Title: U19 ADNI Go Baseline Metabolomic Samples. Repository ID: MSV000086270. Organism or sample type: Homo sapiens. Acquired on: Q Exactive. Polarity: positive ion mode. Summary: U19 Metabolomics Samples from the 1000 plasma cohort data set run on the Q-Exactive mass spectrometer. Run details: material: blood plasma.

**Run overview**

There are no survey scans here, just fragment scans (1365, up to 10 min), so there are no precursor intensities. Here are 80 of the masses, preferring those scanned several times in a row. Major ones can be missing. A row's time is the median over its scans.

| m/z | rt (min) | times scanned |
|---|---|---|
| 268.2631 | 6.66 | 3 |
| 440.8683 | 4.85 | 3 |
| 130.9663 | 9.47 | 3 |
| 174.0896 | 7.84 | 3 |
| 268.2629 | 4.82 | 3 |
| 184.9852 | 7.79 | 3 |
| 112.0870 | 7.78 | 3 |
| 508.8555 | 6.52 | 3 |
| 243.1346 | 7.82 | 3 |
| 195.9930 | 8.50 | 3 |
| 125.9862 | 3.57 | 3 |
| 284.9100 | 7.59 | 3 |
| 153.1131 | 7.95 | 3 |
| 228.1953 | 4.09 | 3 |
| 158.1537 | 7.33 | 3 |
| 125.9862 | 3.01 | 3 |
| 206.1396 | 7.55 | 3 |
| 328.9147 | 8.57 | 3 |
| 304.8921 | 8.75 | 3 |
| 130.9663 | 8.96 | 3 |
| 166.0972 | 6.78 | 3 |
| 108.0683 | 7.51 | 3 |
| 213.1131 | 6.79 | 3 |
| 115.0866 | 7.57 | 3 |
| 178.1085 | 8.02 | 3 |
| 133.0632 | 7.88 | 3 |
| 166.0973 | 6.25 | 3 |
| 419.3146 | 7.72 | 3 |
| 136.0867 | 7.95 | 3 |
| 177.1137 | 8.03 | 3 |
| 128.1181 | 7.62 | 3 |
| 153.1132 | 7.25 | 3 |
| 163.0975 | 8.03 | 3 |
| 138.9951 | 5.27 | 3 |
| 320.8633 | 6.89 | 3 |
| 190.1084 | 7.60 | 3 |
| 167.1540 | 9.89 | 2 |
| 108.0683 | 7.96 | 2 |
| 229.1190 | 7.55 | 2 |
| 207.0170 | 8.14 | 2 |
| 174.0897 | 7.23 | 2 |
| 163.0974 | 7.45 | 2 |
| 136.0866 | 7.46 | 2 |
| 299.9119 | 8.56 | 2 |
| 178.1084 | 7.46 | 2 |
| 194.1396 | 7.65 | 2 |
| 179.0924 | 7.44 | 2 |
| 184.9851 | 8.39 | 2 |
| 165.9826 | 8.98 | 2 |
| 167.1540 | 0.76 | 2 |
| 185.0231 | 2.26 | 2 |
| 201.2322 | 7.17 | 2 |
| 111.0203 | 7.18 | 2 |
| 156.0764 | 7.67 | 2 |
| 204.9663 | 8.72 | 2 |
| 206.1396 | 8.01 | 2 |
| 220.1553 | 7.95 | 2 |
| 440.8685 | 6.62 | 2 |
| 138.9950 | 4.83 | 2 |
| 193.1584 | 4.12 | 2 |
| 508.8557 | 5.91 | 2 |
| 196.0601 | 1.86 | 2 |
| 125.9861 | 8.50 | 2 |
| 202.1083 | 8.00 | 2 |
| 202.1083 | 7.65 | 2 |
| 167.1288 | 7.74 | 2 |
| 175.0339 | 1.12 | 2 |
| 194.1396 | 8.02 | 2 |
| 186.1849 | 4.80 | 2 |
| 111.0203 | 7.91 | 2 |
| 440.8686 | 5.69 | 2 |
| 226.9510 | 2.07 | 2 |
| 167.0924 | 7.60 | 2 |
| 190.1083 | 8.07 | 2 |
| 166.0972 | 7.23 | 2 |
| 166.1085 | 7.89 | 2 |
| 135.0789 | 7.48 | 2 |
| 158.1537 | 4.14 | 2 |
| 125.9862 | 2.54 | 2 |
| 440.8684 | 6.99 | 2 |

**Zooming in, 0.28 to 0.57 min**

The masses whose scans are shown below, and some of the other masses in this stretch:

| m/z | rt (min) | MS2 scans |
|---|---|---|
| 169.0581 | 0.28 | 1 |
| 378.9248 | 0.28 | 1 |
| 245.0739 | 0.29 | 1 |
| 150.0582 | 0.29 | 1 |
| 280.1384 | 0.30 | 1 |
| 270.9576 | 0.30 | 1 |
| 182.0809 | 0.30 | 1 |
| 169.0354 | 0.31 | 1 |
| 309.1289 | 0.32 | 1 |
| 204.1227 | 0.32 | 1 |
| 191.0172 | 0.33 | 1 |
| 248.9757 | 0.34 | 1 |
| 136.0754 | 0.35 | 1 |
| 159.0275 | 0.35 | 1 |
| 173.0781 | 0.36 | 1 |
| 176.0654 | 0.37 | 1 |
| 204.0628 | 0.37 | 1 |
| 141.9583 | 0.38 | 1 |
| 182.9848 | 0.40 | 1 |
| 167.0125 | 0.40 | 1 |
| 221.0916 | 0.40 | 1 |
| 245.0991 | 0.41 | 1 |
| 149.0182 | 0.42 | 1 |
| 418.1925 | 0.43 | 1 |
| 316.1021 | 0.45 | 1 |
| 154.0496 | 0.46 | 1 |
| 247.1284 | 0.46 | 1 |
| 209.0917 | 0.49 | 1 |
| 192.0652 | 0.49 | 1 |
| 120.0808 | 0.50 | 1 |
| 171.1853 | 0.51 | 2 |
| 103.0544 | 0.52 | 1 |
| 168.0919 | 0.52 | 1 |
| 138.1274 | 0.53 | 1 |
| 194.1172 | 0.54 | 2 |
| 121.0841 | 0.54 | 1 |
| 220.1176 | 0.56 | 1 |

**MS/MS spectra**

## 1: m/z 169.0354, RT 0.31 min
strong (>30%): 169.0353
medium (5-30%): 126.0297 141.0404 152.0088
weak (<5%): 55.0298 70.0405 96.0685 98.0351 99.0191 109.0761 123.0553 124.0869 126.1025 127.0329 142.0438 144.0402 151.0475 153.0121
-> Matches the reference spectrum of Uric acid. Formula C5H4N4O3, ion [M+H]+, structure O=c1[nH]c(=O)c2[nH]c(=O)[nH]c2[nH]1. Compound class: Imidazopyrimidines.
Assigned peaks:
98.0351 = C3H4N3O+
99.0191 = C3H3N2O2+
126.0297 = C4H4N3O2+
141.0404 = C4H5N4O2+
169.0353 = C5H5N4O3+ precursor

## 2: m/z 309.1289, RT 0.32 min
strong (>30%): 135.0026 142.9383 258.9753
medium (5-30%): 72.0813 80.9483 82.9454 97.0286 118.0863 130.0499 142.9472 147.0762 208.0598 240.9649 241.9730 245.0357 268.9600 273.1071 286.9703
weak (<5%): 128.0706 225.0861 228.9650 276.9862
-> Composition C11H21N2O8+; not identified further. This scan alone may not settle the call. Much of the strong signal is not assigned to this ion.

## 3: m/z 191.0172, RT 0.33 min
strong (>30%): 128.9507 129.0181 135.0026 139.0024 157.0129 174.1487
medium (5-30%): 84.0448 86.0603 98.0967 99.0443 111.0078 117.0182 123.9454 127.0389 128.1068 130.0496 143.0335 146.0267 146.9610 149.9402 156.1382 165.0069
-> Comes out with scan 1, and the two masses fit one molecule, C5H4N4O3, as [M+H]+ there and [M+Na]+ here. Going by this scan only: Likely inorganic or metal-containing ion. This scan alone may not settle the call. Estimated probability 0.78.

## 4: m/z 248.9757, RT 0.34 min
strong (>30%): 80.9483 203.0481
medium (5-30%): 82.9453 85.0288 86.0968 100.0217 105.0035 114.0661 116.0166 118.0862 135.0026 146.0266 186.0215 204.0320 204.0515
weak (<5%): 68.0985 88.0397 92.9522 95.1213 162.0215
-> No confident formula. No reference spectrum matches.

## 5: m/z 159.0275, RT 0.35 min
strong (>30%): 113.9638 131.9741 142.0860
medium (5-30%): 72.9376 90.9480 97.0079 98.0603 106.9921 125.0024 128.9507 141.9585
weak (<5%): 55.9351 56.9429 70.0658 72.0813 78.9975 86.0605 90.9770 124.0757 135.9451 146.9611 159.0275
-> Likely inorganic or metal-containing ion. This scan alone may not settle the call. Estimated probability 0.78.

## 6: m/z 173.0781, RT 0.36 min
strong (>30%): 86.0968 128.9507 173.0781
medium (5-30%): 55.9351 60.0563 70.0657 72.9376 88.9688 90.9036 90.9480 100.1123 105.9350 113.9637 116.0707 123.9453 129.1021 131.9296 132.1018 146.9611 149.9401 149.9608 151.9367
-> By mass alone: 116.0707 C5H10NO2+. No confident formula. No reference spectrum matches.

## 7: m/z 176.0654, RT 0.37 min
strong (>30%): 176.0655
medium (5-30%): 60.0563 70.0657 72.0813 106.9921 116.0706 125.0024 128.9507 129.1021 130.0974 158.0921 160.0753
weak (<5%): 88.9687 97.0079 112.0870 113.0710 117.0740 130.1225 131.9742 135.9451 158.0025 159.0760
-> By mass alone: 113.0710 C5H9N2O+. No confident formula. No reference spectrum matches.

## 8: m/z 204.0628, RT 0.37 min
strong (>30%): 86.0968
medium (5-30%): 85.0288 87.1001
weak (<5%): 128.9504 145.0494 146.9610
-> Composition C9H11NNaO3+; not identified further. Another ion of the same compound would help confirm this. Much of the strong signal is not assigned to this ion.

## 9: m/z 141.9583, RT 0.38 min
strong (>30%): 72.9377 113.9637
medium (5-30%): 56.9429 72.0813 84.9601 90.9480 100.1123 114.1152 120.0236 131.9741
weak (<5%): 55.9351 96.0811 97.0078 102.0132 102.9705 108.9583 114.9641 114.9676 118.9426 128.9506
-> Likely inorganic or metal-containing ion. Estimated probability 0.80.

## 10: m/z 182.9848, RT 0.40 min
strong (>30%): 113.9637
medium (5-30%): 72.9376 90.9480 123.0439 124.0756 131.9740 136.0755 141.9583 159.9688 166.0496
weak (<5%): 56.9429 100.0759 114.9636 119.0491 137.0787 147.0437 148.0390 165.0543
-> Likely inorganic or metal-containing ion. Estimated probability 0.80.

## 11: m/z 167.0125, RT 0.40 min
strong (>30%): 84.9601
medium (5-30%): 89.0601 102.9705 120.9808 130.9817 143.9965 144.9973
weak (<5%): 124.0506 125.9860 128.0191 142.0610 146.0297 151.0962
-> Likely inorganic or metal-containing ion. Estimated probability 0.80.

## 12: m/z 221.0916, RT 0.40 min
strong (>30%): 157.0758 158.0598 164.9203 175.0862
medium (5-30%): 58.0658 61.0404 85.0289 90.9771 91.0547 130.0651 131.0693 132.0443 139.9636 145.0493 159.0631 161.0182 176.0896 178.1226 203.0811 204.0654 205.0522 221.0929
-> C11H13N2O3+; most likely C11H12N2O3 as [M+H]+. No structure assigned. Estimated probability 0.96.
Chance of each structure for C11H12N2O3 [M+H]+:
Oxindolylalanine, NC(CC1C(=O)Nc2ccccc21)C(=O)O 0.27
2-amino-3-(3-hydroxyindol-3-yl)propanoic acid, NC(CC1(O)C=Nc2ccccc21)C(=O)O 0.06
O=CC1CC2(O)c3ccccc3NC2(O)N1 0.05
O=C(O)C1CC2(O)c3ccccc3NC2N1 0.04
other 0.58
Assigned peaks:
58.0658 = C3H8N+
85.0289 = C4H5O2+
91.0547 = C7H7+
130.0651 = C9H8N+
132.0443 = C8H6NO+
157.0758 = C10H9N2+
158.0598 = C10H8NO+
175.0862 = C10H11N2O+
203.0811 = C11H11N2O2+
204.0654 = C11H10NO3+
221.0929 = C11H13N2O3+ precursor

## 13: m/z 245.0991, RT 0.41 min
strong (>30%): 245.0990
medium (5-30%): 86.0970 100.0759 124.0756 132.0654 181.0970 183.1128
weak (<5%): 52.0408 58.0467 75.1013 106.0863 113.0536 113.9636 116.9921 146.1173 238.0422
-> By mass alone: 124.0756 C7H10NO+, 106.0863 C4H12NO2+. No confident formula. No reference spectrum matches.

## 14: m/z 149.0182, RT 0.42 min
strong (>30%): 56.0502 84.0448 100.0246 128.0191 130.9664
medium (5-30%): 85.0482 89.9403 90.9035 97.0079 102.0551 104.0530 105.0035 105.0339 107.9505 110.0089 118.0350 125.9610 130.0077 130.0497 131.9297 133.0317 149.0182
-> No confident formula. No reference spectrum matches.

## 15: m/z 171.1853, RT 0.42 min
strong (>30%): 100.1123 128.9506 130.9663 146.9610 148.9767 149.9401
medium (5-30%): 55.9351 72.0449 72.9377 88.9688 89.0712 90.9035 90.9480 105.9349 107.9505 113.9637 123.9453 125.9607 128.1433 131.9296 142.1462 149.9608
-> C10H23N2+; most likely C10H22N2 as [M+H]+. No structure assigned. Much of the strong signal is not assigned to this ion.

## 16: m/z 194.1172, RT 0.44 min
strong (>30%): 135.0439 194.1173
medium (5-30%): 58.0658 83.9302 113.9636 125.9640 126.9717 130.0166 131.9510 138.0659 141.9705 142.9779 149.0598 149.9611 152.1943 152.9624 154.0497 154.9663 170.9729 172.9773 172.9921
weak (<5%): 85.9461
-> Composition C11H16NO2+; not identified further. This scan alone may not settle the call.

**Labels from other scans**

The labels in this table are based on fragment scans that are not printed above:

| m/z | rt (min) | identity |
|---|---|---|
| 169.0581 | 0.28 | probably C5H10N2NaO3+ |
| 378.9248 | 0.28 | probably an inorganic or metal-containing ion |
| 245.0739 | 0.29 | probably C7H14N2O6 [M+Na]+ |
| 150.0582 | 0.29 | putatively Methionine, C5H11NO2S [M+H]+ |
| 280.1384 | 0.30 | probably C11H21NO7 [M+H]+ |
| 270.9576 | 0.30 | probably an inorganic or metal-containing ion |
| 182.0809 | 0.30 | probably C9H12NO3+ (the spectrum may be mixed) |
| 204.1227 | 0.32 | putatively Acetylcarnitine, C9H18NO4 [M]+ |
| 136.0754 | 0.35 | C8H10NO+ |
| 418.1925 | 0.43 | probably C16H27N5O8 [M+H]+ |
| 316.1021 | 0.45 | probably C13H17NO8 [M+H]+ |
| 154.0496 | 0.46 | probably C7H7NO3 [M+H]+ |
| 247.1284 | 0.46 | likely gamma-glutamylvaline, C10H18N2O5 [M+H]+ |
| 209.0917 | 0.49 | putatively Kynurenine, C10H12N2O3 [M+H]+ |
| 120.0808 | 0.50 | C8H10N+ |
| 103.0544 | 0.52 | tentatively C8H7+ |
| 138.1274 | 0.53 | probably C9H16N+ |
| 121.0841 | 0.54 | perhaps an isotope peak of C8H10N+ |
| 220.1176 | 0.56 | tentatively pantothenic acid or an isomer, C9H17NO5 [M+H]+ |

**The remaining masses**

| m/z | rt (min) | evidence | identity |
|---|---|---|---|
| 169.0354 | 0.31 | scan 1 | putatively Uric acid, C5H4N4O3 [M+H]+ |
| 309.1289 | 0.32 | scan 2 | probably C11H21N2O8+ (the spectrum may be mixed) |
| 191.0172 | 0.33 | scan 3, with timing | probably [M+Na]+ of the molecule that gives 169.0354 (putatively Uric acid) |
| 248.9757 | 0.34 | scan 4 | unknown |
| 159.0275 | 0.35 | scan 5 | probably an inorganic or metal-containing ion |
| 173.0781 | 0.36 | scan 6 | unknown |
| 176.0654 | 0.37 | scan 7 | unknown |
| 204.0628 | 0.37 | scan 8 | probably C9H11NNaO3+ (the spectrum may be mixed) |
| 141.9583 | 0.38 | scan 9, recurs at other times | probably an inorganic or metal-containing ion (perhaps background, or a peak's tail) |
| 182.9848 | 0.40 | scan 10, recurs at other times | probably an inorganic or metal-containing ion (perhaps background, or a peak's tail) |
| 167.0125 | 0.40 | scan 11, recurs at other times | probably an inorganic or metal-containing ion (perhaps background, or a peak's tail) |
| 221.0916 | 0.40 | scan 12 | probably C11H12N2O3 [M+H]+ |
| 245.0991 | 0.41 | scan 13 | unknown |
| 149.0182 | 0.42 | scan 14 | unknown |
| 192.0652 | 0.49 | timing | probably [M+H-NH3]+ of the molecule that gives 209.0917 (putatively Kynurenine) |
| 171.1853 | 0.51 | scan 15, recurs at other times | probably C10H22N2 [M+H]+ (the spectrum may be mixed) (perhaps background, or a peak's tail) |
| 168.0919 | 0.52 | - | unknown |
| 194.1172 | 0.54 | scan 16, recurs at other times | probably C11H16NO2+ (perhaps background, or a peak's tail) |

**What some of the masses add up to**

- At 0.31 min, 2 masses probably come from one molecule, putatively Uric acid (C5H4N4O3): 169.0354 [M+H]+ and 191.0172 [M+Na]+.
- At 0.49 min, 2 masses probably come from one molecule, putatively Kynurenine (C10H12N2O3): 209.0917 [M+H]+ and 192.0652 [M+H-NH3]+.